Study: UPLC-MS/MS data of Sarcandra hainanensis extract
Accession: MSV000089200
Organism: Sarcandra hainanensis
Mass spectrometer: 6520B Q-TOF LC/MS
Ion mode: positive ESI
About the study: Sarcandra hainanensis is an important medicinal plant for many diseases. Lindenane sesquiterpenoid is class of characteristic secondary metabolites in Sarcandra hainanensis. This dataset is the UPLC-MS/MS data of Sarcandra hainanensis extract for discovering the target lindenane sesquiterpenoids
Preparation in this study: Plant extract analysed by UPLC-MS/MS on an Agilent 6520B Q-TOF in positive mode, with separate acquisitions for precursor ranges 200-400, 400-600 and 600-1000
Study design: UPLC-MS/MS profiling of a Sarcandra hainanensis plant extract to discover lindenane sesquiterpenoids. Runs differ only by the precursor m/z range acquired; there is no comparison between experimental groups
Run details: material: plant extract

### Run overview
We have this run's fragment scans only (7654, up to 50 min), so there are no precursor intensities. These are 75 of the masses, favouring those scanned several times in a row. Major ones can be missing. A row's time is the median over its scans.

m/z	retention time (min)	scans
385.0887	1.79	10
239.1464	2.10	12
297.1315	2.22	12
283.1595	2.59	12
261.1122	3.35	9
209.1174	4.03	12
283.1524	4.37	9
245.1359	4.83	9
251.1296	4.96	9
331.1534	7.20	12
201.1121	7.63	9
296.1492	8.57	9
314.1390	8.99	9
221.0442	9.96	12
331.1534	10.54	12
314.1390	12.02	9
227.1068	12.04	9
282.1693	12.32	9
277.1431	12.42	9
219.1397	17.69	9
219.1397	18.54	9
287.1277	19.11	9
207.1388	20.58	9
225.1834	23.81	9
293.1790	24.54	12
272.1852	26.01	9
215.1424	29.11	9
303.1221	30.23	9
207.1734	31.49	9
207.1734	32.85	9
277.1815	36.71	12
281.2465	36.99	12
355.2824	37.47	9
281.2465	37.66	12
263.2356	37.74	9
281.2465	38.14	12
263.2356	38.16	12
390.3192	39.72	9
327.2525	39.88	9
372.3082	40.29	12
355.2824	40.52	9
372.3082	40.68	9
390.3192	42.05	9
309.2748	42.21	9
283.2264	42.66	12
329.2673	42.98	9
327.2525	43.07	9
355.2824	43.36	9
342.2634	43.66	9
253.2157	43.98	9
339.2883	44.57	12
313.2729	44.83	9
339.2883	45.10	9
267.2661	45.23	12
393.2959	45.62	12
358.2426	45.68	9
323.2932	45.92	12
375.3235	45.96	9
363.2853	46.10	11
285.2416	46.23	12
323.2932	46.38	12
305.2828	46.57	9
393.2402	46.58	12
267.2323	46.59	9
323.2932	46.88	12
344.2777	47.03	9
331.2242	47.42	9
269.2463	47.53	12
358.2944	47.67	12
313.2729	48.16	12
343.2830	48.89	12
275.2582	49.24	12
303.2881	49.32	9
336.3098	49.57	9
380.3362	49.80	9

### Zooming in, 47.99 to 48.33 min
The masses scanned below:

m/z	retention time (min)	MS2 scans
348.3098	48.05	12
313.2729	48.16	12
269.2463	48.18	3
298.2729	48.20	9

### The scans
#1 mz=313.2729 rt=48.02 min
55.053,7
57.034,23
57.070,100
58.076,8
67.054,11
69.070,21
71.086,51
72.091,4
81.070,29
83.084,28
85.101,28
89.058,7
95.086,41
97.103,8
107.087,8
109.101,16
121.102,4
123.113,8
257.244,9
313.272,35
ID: Composition C19H37O3+; not identified further. Estimated probability 1.00. Class: Glycerolipids.
Assigned peaks:
- 55.053: C4H7+
- 57.034: C3H5O+
- 57.070: C4H9+
- 67.054: C5H7+
- 69.070: C5H9+
- 71.086: C5H11+
- 81.070: C6H9+
- 83.084: C6H11+
- 85.101: C6H13+
- 95.086: C7H11+
- 109.101: C8H13+
- 257.244: C16H33O2+ (loss of C3H4O)
- 313.272: precursor

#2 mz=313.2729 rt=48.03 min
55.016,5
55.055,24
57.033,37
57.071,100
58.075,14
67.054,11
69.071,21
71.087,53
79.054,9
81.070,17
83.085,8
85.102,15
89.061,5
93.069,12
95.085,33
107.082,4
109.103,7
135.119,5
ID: Composition C19H37O3+; not identified further. Estimated probability 1.00. Class: Glycerolipids.
Assigned peaks:
- 55.016: C3H3O+
- 55.055: C4H7+
- 57.033: C3H5O+
- 57.071: C4H9+
- 67.054: C5H7+
- 69.071: C5H9+
- 79.054: C6H7+
- 81.070: C6H9+
- 83.085: C6H11+
- 93.069: C7H9+
- 95.085: C7H11+

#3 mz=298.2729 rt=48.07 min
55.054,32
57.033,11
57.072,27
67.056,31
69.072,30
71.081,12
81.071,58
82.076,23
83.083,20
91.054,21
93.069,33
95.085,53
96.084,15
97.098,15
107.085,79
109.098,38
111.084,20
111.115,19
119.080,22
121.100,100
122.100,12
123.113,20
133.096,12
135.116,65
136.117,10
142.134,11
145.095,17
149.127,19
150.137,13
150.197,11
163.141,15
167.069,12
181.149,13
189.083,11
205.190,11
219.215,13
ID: Composition C18H36NO2+; not identified further. Estimated probability 1.00.
Assigned peaks:
- 55.054: C4H7+
- 57.033: C3H5O+
- 81.071: C6H9+
- 91.054: C7H7+
- 93.069: C7H9+
- 95.085: C7H11+
- 107.085: C8H11+
- 111.115: C8H15+ (loss of C10H21NO2)
- 135.116: C10H15+

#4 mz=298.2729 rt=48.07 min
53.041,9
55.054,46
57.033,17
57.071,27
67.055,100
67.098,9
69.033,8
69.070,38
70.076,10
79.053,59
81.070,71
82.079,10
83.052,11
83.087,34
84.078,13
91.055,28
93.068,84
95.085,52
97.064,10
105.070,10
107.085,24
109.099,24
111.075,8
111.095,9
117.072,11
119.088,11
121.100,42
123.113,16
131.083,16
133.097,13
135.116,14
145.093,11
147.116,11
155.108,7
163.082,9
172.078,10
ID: Composition C18H36NO2+; not identified further. Estimated probability 0.99.
Assigned peaks:
- 55.054: C4H7+
- 57.033: C3H5O+
- 57.071: C4H9+
- 67.055: C5H7+
- 69.033: C4H5O+
- 69.070: C5H9+
- 79.053: C6H7+
- 81.070: C6H9+
- 91.055: C7H7+
- 93.068: C7H9+
- 95.085: C7H11+
- 97.064: C6H9O+
- 105.070: C8H9+
- 107.085: C8H11+
- 135.116: C10H15+
- 147.116: C11H15+

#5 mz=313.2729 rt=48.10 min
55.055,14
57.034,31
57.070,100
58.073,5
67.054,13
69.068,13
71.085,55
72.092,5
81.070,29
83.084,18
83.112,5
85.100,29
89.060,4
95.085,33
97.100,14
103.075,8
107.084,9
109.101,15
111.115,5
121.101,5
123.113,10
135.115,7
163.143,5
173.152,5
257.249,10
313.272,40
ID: Composition C19H37O3+; not identified further. Estimated probability 1.00. Class: Glycerolipids.
Assigned peaks:
- 55.055: C4H7+
- 57.034: C3H5O+
- 57.070: C4H9+
- 67.054: C5H7+
- 69.068: C5H9+
- 71.085: C5H11+
- 81.070: C6H9+
- 83.084: C6H11+
- 85.100: C6H13+
- 95.085: C7H11+
- 97.100: C7H13+
- 103.075: C5H11O2+
- 107.084: C8H11+
- 109.101: C8H13+
- 111.115: C8H15+
- 135.115: C10H15+
- 173.152: C10H21O2+ (loss of C9H16O)
- 313.272: precursor

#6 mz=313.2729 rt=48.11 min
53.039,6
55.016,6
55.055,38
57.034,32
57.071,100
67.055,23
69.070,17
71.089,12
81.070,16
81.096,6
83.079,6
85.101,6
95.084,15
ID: Probably MG 16:0, C19H38O4, as [M+H-H2O]+. Estimated probability 0.83.
Assigned peaks:
- 53.039: C4H5+
- 55.016: C3H3O+
- 55.055: C4H7+
- 57.034: C3H5O+
- 57.071: C4H9+
- 67.055: C5H7+
- 69.070: C5H9+
- 81.070: C6H9+
- 85.101: C6H13+
- 95.084: C7H11+

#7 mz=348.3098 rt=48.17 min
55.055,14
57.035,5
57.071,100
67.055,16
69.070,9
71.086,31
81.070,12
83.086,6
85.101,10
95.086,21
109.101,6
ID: Tentatively the lipid MG 16:0 (C19H38O4, [M+NH4]+). Estimated probability 0.66.
Assigned peaks:
- 55.055: C4H7+
- 57.071: C4H9+
- 67.055: C5H7+
- 69.070: C5H9+
- 71.086: C5H11+
- 81.070: C6H9+
- 83.086: C6H11+
- 85.101: C6H13+
- 95.086: C7H11+
- 109.101: C8H13+

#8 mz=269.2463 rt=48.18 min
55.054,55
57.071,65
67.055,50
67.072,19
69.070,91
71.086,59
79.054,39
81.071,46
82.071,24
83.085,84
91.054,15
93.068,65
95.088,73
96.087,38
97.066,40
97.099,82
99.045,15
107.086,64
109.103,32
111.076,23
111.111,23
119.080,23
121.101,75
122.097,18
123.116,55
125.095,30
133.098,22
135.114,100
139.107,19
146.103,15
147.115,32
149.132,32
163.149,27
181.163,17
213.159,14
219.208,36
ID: Composition C17H33O2+; not identified further. Estimated probability 1.00.
Candidates for C17H34O3 [M+H-H2O]+, with the chance of each:
- 0.07 methyl 7-hydroxyhexadecanoate, CCCCCCCCCC(O)CCCCCC(=O)OC
- 0.07 methyl 10-hydroxyhexadecanoate, CCCCCCC(O)CCCCCCCCC(=O)OC
- 0.06 methyl 8-hydroxyhexadecanoate, CCCCCCCCC(O)CCCCCCC(=O)OC
- 0.05 methyl 6-hydroxyhexadecanoate, CCCCCCCCCCC(O)CCCCC(=O)OC
- 0.03 methyl 9-hydroxyhexadecanoate, CCCCCCCC(O)CCCCCCCC(=O)OC
- 0.72 not listed
Assigned peaks:
- 55.054: C4H7+
- 57.071: C4H9+
- 67.055: C5H7+
- 69.070: C5H9+
- 71.086: C5H11+ (loss of C12H22O2)
- 79.054: C6H7+
- 81.071: C6H9+ (loss of C11H24O2)
- 83.085: C6H11+ (loss of C11H22O2)
- 91.054: C7H7+
- 93.068: C7H9+
- 97.099: C7H13+ (loss of C10H20O2)
- 99.045: C5H7O2+ (loss of C12H26)
- 107.086: C8H11+
- 123.116: C9H15+ (loss of C8H18O2)
- 125.095: C8H13O+ (loss of C9H20O)
- 147.115: C11H15+
- 219.208: C16H27+

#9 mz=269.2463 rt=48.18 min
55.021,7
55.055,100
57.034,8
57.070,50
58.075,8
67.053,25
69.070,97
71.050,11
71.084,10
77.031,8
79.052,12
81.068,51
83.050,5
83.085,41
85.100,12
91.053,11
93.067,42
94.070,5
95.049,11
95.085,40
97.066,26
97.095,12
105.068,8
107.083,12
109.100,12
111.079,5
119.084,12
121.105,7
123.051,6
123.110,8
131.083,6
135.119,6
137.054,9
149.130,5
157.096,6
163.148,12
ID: C17H33O2+; most likely C17H32O2 as [M+H]+. No structure assigned. Estimated probability 0.73.
Assigned peaks:
- 55.055: C4H7+
- 57.034: C3H5O+
- 57.070: C4H9+
- 67.053: C5H7+
- 69.070: C5H9+
- 71.050: C4H7O+ (loss of C13H26O)
- 71.084: C5H11+ (loss of C12H22O2)
- 81.068: C6H9+ (loss of C11H24O2)
- 83.085: C6H11+ (loss of C11H22O2)
- 85.100: C6H13+ (loss of C11H20O2)
- 91.053: C7H7+
- 95.049: C6H7O+
- 95.085: C7H11+ (loss of C10H22O2)
- 97.066: C6H9O+ (loss of C11H24O)
- 109.100: C8H13+ (loss of C9H20O2)
- 111.079: C7H11O+ (loss of C10H22O)
- 119.084: C9H11+

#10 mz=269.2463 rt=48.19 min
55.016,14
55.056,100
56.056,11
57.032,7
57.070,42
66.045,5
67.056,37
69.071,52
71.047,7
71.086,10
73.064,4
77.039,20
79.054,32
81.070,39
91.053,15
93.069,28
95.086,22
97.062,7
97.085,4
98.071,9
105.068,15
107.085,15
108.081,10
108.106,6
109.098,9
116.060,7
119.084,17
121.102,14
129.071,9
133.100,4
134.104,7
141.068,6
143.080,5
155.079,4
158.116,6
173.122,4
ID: Composition C17H33O2+; not identified further. Estimated probability 1.00.
Assigned peaks:
- 55.016: C3H3O+
- 57.070: C4H9+
- 71.086: C5H11+ (loss of C12H22O2)
- 73.064: C4H9O+ (loss of C13H24O)
- 77.039: C6H5+
- 79.054: C6H7+
- 81.070: C6H9+ (loss of C11H24O2)
- 91.053: C7H7+
- 93.069: C7H9+
- 95.086: C7H11+ (loss of C10H22O2)
- 105.068: C8H9+
- 107.085: C8H11+
- 119.084: C9H11+

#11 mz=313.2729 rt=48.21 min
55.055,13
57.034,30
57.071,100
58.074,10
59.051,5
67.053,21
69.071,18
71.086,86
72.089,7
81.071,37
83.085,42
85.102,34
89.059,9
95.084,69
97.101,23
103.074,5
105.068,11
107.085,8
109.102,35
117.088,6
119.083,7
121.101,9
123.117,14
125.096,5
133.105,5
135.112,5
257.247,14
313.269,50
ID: Composition C19H37O3+; not identified further. Estimated probability 1.00. Class: Glycerolipids.
Assigned peaks:
- 55.055: C4H7+
- 57.034: C3H5O+
- 57.071: C4H9+
- 67.053: C5H7+
- 69.071: C5H9+
- 71.086: C5H11+
- 81.071: C6H9+
- 83.085: C6H11+
- 85.102: C6H13+
- 95.084: C7H11+
- 97.101: C7H13+
- 103.074: C5H11O2+
- 105.068: C8H9+
- 107.085: C8H11+
- 109.102: C8H13+
- 123.117: C9H15+ (loss of C10H22O3)
- 125.096: C8H13O+ (loss of C11H24O2)
- 257.247: C16H33O2+ (loss of C3H4O)
- 313.269: precursor

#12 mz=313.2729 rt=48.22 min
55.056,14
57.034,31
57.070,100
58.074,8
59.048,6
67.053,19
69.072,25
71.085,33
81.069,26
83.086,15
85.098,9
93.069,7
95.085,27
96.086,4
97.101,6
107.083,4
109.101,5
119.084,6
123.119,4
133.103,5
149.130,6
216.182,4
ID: Tentatively the lipid MG 16:0 (C19H38O4, [M+H-H2O]+). Estimated probability 0.52.
Assigned peaks:
- 55.056: C4H7+
- 57.034: C3H5O+
- 57.070: C4H9+
- 59.048: C3H7O+
- 67.053: C5H7+
- 71.085: C5H11+
- 81.069: C6H9+
- 83.086: C6H11+
- 93.069: C7H9+
- 95.085: C7H11+
- 97.101: C7H13+
- 109.101: C8H13+
- 119.084: C9H11+

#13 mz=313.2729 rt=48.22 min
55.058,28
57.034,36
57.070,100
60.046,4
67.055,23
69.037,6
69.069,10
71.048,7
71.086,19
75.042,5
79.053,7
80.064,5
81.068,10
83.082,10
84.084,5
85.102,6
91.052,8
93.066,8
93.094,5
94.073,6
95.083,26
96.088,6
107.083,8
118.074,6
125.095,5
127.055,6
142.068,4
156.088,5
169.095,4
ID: Composition C19H37O3+; not identified further. A better scan would help confirm this. Estimated probability 0.95.
Assigned peaks:
- 57.034: C3H5O+
- 57.070: C4H9+
- 67.055: C5H7+
- 69.069: C5H9+
- 71.048: C4H7O+
- 71.086: C5H11+
- 79.053: C6H7+
- 81.068: C6H9+
- 85.102: C6H13+
- 107.083: C8H11+
- 125.095: C8H13O+ (loss of C11H24O2)

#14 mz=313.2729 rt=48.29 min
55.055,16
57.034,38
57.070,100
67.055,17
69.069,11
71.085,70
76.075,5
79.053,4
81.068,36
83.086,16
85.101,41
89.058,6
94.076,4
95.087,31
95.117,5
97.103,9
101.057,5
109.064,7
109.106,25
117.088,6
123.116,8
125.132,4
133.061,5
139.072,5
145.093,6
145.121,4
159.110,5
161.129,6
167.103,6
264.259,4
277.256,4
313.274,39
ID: Composition C19H37O3+; not identified further. Estimated probability 1.00. Class: Glycerolipids.
Assigned peaks:
- 55.055: C4H7+
- 57.034: C3H5O+
- 57.070: C4H9+
- 67.055: C5H7+
- 69.069: C5H9+
- 71.085: C5H11+
- 79.053: C6H7+
- 83.086: C6H11+
- 85.101: C6H13+
- 95.087: C7H11+
- 109.064: C7H9O+
- 123.116: C9H15+ (loss of C10H22O3)
- 125.132: C9H17+ (loss of C10H20O3)
- 145.121: C8H17O2+ (loss of C11H20O)
- 313.274: precursor

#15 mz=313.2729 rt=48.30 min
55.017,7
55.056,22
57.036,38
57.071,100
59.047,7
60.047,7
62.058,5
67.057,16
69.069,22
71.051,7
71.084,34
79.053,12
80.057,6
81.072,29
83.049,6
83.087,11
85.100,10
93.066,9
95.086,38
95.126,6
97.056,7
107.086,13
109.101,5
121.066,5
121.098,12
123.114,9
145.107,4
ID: Composition C19H37O3+; not identified further. A better scan would help confirm this. Estimated probability 0.98.
Candidates for C19H36O3 [M+H]+, with the chance of each:
- 0.08 Glycidyl Palmitate, CCCCCCCCCCCCCCCC(=O)OCC1CO1
- 0.92 not listed
Assigned peaks:
- 55.017: C3H3O+
- 57.071: C4H9+
- 69.069: C5H9+
- 71.084: C5H11+
- 79.053: C6H7+
- 83.049: C5H7O+
- 85.100: C6H13+
- 95.086: C7H11+
- 107.086: C8H11+
- 109.101: C8H13+

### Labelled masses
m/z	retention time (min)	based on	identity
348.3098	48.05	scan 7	tentatively MG 16:0, C19H38O4 [M+NH4]+
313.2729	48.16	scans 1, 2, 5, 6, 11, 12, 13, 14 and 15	likely MG 16:0, C19H38O4 [M+H-H2O]+
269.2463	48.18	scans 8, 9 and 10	probably C17H32O2 [M+H]+
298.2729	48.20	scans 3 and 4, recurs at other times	C18H36NO2+ (perhaps background, or a peak's tail)